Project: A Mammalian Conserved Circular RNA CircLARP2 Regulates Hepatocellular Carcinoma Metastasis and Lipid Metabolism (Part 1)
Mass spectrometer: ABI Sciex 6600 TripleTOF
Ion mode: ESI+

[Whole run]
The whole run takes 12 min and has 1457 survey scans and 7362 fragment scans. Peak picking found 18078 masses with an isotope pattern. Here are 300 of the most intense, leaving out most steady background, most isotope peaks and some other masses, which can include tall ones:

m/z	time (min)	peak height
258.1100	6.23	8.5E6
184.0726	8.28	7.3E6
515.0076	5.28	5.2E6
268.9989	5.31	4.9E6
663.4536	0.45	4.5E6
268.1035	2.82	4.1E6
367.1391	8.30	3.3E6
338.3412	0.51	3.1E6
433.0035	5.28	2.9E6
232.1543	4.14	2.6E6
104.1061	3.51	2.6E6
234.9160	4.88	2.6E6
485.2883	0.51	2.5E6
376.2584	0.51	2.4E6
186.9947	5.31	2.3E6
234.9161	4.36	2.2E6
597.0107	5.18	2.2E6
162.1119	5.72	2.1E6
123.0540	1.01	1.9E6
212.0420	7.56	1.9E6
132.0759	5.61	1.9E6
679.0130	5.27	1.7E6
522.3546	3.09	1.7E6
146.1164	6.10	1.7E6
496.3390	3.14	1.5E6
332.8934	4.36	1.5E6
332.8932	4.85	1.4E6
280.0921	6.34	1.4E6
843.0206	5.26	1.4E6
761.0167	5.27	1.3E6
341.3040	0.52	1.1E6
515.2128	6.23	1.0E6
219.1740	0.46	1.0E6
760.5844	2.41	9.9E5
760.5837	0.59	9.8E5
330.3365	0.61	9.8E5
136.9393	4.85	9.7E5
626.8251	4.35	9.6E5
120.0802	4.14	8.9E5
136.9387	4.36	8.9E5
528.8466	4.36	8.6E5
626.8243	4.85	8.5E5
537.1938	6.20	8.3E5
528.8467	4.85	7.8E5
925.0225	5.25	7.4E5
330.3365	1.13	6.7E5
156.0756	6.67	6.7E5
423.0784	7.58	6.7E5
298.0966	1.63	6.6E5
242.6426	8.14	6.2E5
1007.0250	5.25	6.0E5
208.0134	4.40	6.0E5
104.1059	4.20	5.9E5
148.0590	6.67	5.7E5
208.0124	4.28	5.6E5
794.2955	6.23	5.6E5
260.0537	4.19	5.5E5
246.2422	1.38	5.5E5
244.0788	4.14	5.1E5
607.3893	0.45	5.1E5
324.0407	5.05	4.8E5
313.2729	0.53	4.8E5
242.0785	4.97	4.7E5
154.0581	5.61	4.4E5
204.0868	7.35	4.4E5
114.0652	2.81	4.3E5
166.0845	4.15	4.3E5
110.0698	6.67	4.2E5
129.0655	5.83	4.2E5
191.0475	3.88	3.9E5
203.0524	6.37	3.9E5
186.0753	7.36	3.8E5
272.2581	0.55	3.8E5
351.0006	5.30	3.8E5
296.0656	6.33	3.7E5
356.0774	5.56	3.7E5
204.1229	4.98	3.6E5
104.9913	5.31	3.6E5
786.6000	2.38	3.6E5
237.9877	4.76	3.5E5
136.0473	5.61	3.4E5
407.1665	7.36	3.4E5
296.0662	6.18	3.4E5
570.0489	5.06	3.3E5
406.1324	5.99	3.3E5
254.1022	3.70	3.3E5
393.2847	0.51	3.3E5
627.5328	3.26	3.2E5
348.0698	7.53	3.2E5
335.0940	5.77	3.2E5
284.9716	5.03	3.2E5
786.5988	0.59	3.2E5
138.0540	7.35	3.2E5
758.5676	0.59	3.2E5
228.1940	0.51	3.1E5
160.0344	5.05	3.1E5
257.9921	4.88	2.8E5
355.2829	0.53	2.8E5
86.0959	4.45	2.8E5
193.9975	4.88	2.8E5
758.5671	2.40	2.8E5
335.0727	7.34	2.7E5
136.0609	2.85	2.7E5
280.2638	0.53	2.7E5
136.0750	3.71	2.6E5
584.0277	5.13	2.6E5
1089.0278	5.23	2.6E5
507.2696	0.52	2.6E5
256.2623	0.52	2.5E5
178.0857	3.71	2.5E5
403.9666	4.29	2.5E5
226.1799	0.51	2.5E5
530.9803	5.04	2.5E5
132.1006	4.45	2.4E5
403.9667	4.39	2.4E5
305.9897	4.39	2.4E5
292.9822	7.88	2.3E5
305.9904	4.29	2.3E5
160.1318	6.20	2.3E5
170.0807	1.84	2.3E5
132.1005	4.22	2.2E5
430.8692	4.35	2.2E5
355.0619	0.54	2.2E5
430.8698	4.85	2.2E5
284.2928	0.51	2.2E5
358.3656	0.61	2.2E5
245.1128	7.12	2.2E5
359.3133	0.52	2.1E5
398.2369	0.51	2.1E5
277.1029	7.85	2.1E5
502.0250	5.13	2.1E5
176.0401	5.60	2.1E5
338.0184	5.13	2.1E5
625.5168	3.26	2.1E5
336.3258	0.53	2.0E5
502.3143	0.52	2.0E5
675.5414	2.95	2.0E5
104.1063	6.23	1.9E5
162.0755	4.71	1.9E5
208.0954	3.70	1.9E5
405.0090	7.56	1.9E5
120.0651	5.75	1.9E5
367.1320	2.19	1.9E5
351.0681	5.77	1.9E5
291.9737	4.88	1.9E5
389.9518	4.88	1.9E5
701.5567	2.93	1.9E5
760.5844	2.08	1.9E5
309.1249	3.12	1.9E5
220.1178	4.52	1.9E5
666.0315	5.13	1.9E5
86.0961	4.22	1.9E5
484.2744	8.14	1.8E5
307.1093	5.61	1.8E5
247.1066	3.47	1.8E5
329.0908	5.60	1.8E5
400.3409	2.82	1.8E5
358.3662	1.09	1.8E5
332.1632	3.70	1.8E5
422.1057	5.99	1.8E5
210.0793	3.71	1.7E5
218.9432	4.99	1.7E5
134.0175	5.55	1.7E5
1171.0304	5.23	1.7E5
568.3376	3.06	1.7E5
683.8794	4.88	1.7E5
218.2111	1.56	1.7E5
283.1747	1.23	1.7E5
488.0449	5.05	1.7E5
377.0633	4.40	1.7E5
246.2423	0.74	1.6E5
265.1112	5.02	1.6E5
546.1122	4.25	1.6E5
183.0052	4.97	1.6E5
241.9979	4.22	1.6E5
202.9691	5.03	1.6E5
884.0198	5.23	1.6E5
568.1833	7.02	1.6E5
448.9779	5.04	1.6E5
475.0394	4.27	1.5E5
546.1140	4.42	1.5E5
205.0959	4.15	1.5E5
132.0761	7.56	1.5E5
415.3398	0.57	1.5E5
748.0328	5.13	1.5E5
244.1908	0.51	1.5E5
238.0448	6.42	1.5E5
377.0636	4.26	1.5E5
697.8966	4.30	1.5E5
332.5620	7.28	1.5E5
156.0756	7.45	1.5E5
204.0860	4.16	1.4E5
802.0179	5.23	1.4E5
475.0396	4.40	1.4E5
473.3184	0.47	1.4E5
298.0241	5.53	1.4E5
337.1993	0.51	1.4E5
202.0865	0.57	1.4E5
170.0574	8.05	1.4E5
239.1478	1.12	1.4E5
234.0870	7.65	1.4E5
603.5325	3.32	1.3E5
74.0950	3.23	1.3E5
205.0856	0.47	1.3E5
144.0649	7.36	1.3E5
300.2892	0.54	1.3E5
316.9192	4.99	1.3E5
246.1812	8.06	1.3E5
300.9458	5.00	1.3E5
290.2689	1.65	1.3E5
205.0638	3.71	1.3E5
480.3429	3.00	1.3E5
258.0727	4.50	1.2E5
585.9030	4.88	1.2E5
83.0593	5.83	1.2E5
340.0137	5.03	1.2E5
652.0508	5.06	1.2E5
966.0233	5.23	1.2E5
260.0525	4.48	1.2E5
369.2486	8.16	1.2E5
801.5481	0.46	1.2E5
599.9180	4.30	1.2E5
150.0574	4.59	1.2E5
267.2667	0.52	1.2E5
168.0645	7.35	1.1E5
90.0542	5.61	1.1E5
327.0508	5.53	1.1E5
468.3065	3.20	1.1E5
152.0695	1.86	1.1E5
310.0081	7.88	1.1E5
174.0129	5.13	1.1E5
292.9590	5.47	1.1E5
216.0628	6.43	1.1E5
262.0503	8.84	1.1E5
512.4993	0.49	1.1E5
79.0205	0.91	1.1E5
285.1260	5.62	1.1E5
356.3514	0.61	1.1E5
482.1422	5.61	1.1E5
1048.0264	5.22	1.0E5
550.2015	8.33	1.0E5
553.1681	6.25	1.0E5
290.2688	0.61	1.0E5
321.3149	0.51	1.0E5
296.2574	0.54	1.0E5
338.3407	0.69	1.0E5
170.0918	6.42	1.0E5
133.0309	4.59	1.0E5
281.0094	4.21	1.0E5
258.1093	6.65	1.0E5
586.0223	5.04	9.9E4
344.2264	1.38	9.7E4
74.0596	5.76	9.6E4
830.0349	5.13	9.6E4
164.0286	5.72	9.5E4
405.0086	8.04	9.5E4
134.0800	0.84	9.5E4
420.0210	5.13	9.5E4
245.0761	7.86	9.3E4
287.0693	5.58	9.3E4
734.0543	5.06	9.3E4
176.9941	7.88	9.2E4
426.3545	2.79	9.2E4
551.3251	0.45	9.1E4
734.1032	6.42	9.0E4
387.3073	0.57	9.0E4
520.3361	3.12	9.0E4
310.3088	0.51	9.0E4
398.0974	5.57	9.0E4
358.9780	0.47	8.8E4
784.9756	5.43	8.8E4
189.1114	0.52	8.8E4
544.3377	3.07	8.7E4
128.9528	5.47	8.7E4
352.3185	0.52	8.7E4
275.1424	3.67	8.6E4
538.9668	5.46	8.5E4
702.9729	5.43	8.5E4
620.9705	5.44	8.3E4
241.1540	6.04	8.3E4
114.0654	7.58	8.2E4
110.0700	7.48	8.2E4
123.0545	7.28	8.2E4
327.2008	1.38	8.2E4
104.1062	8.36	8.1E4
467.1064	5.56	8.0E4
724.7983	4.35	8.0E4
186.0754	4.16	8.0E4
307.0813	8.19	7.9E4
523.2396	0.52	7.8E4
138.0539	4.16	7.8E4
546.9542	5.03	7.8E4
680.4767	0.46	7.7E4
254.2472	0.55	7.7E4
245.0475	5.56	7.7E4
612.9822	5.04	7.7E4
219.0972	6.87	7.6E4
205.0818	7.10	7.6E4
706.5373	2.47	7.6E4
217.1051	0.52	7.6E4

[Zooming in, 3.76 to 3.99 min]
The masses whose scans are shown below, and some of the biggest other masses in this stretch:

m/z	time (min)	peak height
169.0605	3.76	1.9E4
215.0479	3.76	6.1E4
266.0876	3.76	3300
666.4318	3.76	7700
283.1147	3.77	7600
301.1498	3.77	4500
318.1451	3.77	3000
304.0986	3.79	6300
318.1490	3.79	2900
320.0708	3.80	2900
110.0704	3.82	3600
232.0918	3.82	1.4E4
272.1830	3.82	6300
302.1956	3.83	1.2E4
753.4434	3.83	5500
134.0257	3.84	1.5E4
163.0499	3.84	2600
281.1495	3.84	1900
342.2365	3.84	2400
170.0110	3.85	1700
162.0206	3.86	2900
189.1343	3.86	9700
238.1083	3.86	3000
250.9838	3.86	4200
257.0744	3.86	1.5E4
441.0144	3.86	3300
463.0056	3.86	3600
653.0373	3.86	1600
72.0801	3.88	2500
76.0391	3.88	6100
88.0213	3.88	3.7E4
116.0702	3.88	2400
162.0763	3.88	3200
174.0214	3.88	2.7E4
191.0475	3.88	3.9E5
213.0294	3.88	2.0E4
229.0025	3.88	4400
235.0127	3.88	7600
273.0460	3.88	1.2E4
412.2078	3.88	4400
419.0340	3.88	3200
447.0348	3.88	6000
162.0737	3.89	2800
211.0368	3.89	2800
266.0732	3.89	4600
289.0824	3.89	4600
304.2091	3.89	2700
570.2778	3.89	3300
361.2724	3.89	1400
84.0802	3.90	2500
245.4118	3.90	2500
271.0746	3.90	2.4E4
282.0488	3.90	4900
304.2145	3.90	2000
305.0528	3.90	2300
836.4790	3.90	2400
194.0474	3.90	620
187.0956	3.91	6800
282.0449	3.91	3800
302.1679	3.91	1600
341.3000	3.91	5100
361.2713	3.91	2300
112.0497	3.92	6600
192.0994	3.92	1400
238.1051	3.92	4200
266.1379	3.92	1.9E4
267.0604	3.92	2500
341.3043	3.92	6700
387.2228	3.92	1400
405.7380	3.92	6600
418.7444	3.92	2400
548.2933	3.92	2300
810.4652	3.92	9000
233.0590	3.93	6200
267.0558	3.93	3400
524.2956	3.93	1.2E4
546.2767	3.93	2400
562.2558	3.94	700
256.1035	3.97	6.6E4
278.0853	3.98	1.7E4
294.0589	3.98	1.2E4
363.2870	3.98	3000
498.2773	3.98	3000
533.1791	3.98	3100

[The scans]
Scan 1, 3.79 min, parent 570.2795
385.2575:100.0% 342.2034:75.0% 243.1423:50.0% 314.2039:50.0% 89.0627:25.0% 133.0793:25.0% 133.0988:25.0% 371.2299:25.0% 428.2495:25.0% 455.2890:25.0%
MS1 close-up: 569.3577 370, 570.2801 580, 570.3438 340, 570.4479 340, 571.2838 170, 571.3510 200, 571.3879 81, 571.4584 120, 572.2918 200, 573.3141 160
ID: Tentatively the lipid LPS 22:6 (C28H44NO9P, [M+H]+). A better scan would help confirm this. The spectrum may be mixed.
Fragment ions: m/z 455.2890 C25H44O5P+ (C3HNO4 lost) | m/z 385.2575 C21H37O6+ (C7H8NO3P lost)

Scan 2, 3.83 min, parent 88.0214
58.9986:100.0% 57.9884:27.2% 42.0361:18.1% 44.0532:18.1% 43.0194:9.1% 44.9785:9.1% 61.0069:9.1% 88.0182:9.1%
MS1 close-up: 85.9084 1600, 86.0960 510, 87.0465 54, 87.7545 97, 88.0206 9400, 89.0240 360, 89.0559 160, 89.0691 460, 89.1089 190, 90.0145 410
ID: Composition C3H6NS+; not identified further. Possibly formed in the source. Some main peaks are unassigned, so the spectrum may be mixed.

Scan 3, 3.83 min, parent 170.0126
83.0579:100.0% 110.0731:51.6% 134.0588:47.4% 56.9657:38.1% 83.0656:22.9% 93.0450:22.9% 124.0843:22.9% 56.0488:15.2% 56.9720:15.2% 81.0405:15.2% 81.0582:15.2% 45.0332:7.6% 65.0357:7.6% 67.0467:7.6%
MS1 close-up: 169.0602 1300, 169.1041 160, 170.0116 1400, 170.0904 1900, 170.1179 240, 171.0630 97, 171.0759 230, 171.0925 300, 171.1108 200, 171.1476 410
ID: Fragments with one fitting formula: 45.0332 C2H5O+. The spectrum may be mixed.

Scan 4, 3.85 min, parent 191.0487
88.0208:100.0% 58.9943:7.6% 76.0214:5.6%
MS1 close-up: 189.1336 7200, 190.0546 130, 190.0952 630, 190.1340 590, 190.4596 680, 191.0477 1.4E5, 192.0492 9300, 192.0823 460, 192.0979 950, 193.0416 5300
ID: Composition C6H11N2O3S+; not identified further. Likely class: Carboxylic acids and derivatives.
Fragment ions: m/z 88.0208 C3H6NS+ (C3H5NO3 lost) | m/z 76.0214 C2H6NS+ (C4H5NO3 lost) | m/z 58.9943 C2H3S+ (C4H8N2O3 lost)

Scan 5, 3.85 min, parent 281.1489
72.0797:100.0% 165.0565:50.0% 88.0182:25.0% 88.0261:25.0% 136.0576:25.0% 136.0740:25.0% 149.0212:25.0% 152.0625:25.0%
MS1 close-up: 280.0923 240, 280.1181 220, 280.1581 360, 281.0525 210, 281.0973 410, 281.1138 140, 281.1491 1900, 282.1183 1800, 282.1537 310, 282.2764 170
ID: Tentative composition C14H21N2O4+.
Structure candidates for C14H20N2O4 [M+H]+, most likely first: CCCC(N)C(=O)NC(Cc1ccc(O)cc1)C(=O)O 0.22 | Val-Tyr, CC(C)C(N)C(=O)NC(Cc1ccc(O)cc1)C(=O)O 0.16 | other 0.62
Fragment ions: m/z 136.0740 C8H10NO+ (C6H11NO3 lost) | m/z 72.0797 C4H10N+

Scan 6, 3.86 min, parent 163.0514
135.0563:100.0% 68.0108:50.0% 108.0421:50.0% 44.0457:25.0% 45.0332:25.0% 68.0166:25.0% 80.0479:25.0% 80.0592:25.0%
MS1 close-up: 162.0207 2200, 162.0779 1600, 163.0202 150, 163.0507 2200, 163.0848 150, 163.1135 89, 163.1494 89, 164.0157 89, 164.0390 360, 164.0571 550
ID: Mass differences fit CO to 135.0563. Fragments with one fitting formula: 45.0332 C2H5O+.

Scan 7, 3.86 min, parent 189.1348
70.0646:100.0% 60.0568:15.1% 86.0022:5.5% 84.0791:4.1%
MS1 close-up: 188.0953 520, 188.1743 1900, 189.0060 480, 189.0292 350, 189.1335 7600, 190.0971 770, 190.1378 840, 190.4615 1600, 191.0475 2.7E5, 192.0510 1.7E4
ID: Likely formula C7H16N4O2 ([M+H]+, ion C7H17N4O2+). Likely class: Carboxylic acids and derivatives.
Structure candidates for C7H16N4O2 [M+H]+, most likely first: Arginine methyl ester, COC(=O)C(N)CCCN=C(N)N 0.11 | other 0.89
Fragment ions: m/z 84.0791 C5H10N+ (C2H7N3O2 lost) | m/z 70.0646 C4H8N+ (C3H9N3O2 lost)

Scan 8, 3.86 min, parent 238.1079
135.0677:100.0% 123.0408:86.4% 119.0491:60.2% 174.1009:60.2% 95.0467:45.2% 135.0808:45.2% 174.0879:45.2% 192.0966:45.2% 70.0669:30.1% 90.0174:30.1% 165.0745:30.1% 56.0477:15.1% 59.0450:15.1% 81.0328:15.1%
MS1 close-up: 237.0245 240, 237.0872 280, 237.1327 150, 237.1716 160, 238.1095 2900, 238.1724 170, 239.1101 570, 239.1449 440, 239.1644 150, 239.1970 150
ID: Composition C12H16NO4+; not identified further. A better scan would help confirm this. Some main peaks are unassigned, so the spectrum may be mixed.

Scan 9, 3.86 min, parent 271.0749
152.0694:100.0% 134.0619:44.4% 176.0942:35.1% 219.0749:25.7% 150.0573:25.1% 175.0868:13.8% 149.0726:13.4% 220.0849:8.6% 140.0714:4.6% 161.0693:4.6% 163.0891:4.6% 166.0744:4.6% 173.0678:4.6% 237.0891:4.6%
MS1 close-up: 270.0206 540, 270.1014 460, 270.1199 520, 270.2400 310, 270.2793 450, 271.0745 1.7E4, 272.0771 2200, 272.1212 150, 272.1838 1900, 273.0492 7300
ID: Tentatively Cc1ncc(CO)c(C2NC(C(=O)O)CS2)c1O (C11H14N2O4S, [M+H]+).
Structure candidates for C11H14N2O4S [M+H]+, most likely first: Cc1ncc(CO)c(C2NC(C(=O)O)CS2)c1O 0.54 | Cc1ncc(CO)c(C=NC(CS)C(=O)O)c1O (in silico) 0.07 | other 0.39
Fragment ions: m/z 237.0891 C11H13N2O4+ (H2S lost) | m/z 219.0749 C11H11N2O3+ | m/z 175.0868 C10H11N2O+ (CH4O3S lost) | m/z 161.0693 C9H9N2O+ (C2H6O3S lost) | m/z 152.0694 C8H10NO2+ (C3H5NO2S lost) | m/z 150.0573 C5H12NO2S+ (C6H3NO2 lost) | m/z 140.0714 C7H10NO2+ (C4H5NO2S lost) | m/z 134.0619 C5H12NOS+ (C6H3NO3 lost)

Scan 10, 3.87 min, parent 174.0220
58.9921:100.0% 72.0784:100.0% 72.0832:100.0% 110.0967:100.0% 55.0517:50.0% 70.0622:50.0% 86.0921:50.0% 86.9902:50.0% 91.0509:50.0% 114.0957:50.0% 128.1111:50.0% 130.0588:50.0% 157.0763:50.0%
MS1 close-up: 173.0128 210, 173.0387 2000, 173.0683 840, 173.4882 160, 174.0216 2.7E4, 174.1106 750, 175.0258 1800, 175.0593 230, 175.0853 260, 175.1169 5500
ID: Composition C6H8NO3S+; not identified further. This ion alone may not settle the call. Some main peaks are unassigned, so the spectrum may be mixed.

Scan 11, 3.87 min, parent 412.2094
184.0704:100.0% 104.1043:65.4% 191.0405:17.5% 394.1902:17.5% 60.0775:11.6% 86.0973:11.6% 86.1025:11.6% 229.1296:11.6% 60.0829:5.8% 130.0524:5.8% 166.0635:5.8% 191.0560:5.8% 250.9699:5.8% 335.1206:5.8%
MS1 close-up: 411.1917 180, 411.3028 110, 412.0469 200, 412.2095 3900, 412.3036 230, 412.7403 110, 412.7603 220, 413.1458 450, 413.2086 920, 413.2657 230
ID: Composition C17H35NO8P+; not identified further. A better scan would help confirm this.

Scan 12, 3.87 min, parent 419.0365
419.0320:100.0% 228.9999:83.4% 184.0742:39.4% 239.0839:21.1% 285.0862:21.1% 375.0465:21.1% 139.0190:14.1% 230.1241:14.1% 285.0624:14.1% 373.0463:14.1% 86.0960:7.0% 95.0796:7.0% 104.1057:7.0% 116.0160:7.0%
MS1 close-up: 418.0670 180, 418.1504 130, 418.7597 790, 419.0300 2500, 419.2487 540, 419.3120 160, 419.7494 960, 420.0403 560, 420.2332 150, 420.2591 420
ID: Mass differences fit CO2 to 375.0465. Fragments with one fitting formula: 104.1057 C5H14NO+, 86.0960 C5H12N+.

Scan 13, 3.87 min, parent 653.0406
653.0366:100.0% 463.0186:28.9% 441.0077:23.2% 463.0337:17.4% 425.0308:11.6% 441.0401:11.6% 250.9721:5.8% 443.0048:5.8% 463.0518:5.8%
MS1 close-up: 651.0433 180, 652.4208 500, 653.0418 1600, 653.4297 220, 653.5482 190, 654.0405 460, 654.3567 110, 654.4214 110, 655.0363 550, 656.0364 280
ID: Ranked ion formulas (unconfirmed): C22H22O21P+, score 0.27.

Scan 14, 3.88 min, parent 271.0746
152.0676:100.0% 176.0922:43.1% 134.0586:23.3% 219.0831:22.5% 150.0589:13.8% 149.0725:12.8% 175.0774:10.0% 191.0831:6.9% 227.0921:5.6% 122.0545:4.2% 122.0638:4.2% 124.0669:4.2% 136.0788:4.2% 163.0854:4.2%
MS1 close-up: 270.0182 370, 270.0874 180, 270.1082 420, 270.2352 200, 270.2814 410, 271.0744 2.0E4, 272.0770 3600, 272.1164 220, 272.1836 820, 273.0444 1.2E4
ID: Composition C11H15N2O4S+; not identified further. A better scan would help confirm this. Some main peaks are unassigned, so the spectrum may be mixed.

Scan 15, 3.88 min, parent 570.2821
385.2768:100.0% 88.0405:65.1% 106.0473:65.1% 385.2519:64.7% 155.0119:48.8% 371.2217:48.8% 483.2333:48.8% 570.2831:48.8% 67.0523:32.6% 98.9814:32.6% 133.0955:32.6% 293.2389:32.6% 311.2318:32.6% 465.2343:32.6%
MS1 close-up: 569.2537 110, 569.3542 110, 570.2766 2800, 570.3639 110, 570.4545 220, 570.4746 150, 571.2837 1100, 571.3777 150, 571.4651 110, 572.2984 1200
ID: Tentatively the lipid LPS 22:6 (C28H44NO9P, [M+H]+).

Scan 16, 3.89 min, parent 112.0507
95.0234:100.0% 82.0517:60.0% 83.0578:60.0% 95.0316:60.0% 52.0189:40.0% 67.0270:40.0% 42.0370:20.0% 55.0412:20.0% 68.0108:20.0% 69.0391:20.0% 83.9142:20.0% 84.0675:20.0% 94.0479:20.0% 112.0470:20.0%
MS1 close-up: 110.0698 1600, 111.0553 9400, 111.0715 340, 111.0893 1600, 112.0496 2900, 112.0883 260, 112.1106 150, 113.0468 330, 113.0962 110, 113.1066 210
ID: Likely formula C4H5N3O ([M+H]+, ion C4H6N3O+). Some main peaks are unassigned, so the spectrum may be mixed.

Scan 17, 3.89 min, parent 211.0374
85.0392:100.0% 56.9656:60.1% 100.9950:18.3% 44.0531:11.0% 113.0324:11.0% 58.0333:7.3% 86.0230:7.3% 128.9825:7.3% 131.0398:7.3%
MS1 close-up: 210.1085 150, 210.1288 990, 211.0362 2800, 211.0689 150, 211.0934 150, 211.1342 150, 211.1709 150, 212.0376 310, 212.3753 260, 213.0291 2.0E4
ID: Fragments with one fitting formula: 86.0230 C3H4NO2+, 85.0392 C3H5N2O+.

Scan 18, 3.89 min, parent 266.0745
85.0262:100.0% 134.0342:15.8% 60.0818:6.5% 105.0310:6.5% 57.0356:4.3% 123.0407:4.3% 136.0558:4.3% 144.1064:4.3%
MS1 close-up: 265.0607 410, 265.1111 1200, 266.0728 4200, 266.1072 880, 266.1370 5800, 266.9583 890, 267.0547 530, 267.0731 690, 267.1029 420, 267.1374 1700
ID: Fragments with one fitting formula: 60.0818 C3H10N+. Ranked ion formulas (unconfirmed): C9H13N3NaO5+, score 0.14. The spectrum may be mixed.

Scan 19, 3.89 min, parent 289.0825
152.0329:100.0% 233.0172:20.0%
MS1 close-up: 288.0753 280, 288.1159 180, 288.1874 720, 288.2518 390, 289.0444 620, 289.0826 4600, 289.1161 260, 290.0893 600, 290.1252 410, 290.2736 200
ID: Tentative composition C11H17N2O5S+. This ion alone may not settle the call.
Fragment ions: m/z 152.0329 C7H6NO3+ (C4H11NO2S lost)

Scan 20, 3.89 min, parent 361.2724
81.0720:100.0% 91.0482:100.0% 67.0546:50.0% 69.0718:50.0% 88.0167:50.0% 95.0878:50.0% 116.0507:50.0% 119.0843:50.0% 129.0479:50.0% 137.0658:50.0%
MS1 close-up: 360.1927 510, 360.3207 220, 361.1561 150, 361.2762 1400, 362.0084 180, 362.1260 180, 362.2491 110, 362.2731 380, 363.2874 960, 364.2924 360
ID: Tentative composition C23H37O3+. A better scan would help confirm this. Some main peaks are unassigned, so the spectrum may be mixed.

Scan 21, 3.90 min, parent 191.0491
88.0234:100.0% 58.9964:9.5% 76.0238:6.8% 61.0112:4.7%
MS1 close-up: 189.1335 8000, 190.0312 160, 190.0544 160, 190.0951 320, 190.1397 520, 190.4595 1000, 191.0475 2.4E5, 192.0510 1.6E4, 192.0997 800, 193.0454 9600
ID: Composition C6H11N2O3S+; not identified further. A better scan would help confirm this. Some main peaks are unassigned, so the spectrum may be mixed.

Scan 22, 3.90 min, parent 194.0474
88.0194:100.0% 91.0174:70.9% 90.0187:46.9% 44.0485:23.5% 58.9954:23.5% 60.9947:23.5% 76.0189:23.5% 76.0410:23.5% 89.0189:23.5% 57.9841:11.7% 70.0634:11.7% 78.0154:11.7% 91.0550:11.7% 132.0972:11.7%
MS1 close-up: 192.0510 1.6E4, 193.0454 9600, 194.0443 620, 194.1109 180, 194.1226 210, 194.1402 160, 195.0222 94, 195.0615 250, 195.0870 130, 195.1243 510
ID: Tentative composition C6H12NO4S+. This ion alone may not settle the call.
Fragment ions: m/z 90.0187 C2H4NO3+ (C4H8OS lost) | m/z 58.9954 C2H3S+ (C4H9NO4 lost) | m/z 44.0485 C2H6N+ (C4H6O4S lost)

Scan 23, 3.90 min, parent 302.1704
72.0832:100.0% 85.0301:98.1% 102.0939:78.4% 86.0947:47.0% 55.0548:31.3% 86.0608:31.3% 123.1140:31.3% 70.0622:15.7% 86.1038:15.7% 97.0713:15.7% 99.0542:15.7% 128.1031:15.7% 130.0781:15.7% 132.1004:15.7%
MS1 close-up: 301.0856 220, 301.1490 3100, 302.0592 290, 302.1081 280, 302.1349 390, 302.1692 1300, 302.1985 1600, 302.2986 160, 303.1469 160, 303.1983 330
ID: Tentative composition C13H24N3O5+. This ion alone may not settle the call. Some main peaks are unassigned, so the spectrum may be mixed. The spectrum may be mixed.

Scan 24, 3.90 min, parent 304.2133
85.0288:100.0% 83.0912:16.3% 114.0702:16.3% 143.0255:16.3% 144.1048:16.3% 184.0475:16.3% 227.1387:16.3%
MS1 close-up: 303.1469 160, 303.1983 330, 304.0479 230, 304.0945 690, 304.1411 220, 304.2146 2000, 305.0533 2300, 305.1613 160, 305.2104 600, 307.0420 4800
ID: Composition C15H30NO5+; not identified further. Likely class: Fatty Acyls. A better scan would help confirm this.
Fragment ions: m/z 85.0288 C4H5O2+

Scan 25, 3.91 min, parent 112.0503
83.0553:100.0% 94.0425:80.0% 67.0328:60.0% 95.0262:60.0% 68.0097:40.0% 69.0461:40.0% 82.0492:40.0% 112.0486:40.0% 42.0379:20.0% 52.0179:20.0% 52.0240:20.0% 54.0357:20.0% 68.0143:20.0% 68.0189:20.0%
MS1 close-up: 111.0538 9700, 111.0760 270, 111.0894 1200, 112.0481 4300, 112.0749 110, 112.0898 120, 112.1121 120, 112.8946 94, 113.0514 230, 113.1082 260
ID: Likely formula C4H5N3O ([M+H]+, ion C4H6N3O+). Some main peaks are unassigned, so the spectrum may be mixed.

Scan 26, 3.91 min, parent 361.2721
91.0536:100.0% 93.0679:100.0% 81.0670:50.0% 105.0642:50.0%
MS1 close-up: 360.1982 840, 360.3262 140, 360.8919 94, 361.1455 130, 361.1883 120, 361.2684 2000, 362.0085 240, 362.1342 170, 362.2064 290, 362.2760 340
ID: Likely formula C21H38O3 ([M+Na]+, ion C21H38NaO3+). This ion alone may not settle the call.
Fragment ions: m/z 91.0536 C7H7+

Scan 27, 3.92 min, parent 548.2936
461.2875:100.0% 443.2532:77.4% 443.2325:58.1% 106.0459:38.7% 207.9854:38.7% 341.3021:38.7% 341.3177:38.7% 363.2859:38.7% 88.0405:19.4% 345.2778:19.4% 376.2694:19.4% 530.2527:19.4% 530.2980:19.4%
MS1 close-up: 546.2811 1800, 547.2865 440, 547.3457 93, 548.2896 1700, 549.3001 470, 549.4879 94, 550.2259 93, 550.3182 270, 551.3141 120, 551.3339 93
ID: Tentatively the lipid LPS 18:0 (C24H48NO9P, [M+Na]+). A better scan would help confirm this.
Fragment ions: m/z 461.2875 C20H46O9P+ (C4H2NNa lost) | m/z 376.2694 C19H38NO6+ (C5H10NaO3P lost) | m/z 341.3021 C21H41O3+ | m/z 88.0405 C3H6NO2+

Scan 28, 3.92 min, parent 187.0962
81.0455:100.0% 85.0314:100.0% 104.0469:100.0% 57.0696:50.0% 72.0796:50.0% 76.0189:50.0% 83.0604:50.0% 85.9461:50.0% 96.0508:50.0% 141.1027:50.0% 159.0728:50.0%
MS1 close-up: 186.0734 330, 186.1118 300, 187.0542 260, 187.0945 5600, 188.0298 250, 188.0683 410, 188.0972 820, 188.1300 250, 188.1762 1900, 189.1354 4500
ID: Tentative composition C9H15O4+. The call may need more than this one scan. Some main peaks are unassigned, so the spectrum may be mixed.

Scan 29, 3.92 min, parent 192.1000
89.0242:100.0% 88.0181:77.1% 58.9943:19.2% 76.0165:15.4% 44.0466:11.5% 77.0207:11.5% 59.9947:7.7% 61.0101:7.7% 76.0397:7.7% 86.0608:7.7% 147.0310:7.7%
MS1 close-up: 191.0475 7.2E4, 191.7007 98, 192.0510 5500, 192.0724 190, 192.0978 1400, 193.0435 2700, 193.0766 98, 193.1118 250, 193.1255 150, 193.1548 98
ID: Tentative composition C11H14NO2+. Possibly formed in the source. Some main peaks are unassigned, so the spectrum may be mixed. The spectrum may be mixed.

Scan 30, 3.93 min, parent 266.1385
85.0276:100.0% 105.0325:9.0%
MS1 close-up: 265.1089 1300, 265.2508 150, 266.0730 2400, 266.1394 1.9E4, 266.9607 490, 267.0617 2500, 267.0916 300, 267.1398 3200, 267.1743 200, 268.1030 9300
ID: Composition C14H20NO4+; not identified further.
Fragment ions: m/z 105.0325 C7H5O+ (C7H15NO3 lost) | m/z 85.0276 C4H5O2+ (C10H15NO2 lost)

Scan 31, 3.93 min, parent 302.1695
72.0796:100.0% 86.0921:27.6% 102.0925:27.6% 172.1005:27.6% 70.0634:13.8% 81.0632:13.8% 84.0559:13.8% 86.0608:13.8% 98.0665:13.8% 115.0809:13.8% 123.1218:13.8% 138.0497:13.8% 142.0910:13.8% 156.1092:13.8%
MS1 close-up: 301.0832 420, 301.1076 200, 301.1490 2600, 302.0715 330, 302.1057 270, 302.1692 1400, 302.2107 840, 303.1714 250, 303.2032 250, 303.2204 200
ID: Tentative composition C13H24N3O5+. This ion alone may not settle the call. The spectrum may be mixed.
Fragment ions: m/z 102.0925 C5H12NO+ | m/z 86.0608 C4H8NO+ | m/z 84.0559 C3H6N3+ | m/z 72.0796 C4H10N+

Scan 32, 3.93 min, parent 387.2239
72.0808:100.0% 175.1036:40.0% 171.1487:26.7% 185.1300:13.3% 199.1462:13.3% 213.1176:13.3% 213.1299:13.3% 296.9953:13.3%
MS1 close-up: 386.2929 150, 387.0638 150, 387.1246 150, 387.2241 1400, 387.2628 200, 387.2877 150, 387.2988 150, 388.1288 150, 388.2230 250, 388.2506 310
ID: Likely formula C17H30N4O6 ([M+H]+, ion C17H31N4O6+).
Structure candidates for C17H30N4O6 [M+H]+, most likely first: CC(=O)NC(C)C(=O)NC(C(=O)NC(C(=O)NCC(=O)O)C(C)C)C(C)C (in silico) 0.14 | other 0.86
Fragment ions: m/z 213.1176 C5H17N4O5+ (C12H14O lost) | m/z 199.1462 C15H19+ | m/z 185.1300 C9H17N2O2+ | m/z 171.1487 C9H19N2O+ | m/z 72.0808 C4H10N+

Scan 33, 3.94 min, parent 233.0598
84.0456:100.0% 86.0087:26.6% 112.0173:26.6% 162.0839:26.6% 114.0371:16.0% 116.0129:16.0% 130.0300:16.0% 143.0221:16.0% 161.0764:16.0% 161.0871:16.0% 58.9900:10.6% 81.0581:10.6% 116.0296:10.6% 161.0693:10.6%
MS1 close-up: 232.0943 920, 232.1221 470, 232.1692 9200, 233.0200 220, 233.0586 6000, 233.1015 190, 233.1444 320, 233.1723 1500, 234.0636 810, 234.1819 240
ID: Tentative composition C8H13N2O4S+. A better scan would help confirm this.
Fragment ions: m/z 114.0371 C5H8NS+ (C3H5NO4 lost) | m/z 84.0456 C4H6NO+ (C4H7NO3S lost)

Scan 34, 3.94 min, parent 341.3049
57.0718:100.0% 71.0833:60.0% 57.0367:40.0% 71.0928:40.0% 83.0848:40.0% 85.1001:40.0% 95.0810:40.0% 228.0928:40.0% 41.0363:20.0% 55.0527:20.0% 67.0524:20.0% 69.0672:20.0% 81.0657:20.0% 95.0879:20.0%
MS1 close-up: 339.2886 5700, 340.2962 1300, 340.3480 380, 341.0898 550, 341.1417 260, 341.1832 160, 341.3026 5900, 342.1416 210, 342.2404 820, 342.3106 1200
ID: Composition C21H41O3+; not identified further. A better scan would help confirm this. Some main peaks are unassigned, so the spectrum may be mixed.

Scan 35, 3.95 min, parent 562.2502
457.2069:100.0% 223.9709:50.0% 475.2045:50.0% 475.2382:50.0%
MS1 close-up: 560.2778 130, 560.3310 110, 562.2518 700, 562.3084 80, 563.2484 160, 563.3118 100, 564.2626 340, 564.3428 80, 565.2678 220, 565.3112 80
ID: Tentative composition C24H46KNO9P+. This ion alone may not settle the call.

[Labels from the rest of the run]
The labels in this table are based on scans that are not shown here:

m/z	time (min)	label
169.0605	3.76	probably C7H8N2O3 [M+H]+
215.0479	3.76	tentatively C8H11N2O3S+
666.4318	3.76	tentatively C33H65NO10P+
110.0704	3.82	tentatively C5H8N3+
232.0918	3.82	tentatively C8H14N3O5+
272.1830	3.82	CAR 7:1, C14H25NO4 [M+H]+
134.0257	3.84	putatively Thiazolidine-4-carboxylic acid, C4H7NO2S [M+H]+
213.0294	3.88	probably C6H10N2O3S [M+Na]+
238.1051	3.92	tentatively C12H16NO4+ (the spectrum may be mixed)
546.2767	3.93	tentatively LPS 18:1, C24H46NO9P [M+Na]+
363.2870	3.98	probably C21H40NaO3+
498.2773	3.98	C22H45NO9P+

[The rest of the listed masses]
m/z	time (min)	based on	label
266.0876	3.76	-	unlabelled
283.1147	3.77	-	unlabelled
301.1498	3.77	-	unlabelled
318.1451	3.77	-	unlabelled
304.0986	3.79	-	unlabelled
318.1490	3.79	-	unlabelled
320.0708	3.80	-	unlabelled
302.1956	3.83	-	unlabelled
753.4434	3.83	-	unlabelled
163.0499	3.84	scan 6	unlabelled
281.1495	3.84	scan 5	tentatively C14H21N2O4+
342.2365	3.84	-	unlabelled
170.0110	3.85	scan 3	unlabelled
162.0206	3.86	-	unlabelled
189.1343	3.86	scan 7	probably C7H16N4O2 [M+H]+
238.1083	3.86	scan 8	probably C12H16NO4+ (the spectrum may be mixed)
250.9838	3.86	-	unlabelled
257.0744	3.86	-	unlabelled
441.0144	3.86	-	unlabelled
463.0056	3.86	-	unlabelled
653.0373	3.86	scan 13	unlabelled
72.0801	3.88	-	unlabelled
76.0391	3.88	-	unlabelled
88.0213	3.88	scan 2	probably C3H6NS+ (the spectrum may be mixed)
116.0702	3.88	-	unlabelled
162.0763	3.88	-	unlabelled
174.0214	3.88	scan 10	probably C6H8NO3S+ (the spectrum may be mixed)
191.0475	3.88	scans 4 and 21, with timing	probably [M+H]+ of the molecule that gives 213.0294 (C6H10N2O3S)
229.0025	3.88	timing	probably [M+K]+ of the molecule that gives 213.0294 (C6H10N2O3S)
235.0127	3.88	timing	probably [M+2Na-H]+ of the molecule that gives 213.0294 (C6H10N2O3S)
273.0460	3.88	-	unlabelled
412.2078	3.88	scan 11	probably C17H35NO8P+
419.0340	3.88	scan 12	unlabelled
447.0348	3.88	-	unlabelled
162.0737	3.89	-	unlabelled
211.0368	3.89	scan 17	unlabelled
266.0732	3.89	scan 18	unlabelled
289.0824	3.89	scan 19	tentatively C11H17N2O5S+
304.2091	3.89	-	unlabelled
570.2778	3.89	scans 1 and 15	tentatively LPS 22:6, C28H44NO9P [M+H]+ (the spectrum may be mixed)
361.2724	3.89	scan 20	tentatively C23H37O3+ (the spectrum may be mixed)
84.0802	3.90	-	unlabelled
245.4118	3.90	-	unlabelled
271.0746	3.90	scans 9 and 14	tentatively Cc1ncc(CO)c(C2NC(C(=O)O)CS2)c1O, C11H14N2O4S [M+H]+
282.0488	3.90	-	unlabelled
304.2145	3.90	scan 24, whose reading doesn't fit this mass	unlabelled
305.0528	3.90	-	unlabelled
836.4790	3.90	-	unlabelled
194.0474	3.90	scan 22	tentatively C6H12NO4S+
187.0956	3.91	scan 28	tentatively C9H15O4+ (the spectrum may be mixed)
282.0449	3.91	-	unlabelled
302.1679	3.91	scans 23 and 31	tentatively C13H24N3O5+ (the spectrum may be mixed)
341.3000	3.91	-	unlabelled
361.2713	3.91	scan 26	probably C21H38O3 [M+Na]+
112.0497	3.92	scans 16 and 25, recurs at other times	probably C4H5N3O [M+H]+ (the spectrum may be mixed) (perhaps background, or a peak's tail)
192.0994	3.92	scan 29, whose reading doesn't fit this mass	unlabelled
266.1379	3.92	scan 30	C14H20NO4+
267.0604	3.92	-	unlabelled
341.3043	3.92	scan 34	probably C21H41O3+ (the spectrum may be mixed)
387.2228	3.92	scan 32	probably C17H30N4O6 [M+H]+
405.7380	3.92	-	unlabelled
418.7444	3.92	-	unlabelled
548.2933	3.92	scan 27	tentatively LPS 18:0, C24H48NO9P [M+Na]+
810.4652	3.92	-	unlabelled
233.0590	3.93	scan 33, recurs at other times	tentatively C8H13N2O4S+ (perhaps background, or a peak's tail)
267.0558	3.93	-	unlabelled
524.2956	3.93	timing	probably [M+H]+ of the molecule that gives 546.2767 (tentatively LPS 18:1)
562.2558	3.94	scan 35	tentatively C24H46KNO9P+
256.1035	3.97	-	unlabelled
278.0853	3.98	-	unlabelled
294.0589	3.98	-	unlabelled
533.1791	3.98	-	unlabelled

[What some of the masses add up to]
- At 3.88 min, 4 masses probably come from one molecule, C6H10N2O3S: 213.0294 [M+Na]+, 191.0475 [M+H]+, 229.0025 [M+K]+ and 235.0127 [M+2Na-H]+.
- At 3.93 min, 2 masses probably come from one molecule, tentatively LPS 18:1 (C24H46NO9P): 546.2767 [M+Na]+ and 524.2956 [M+H]+.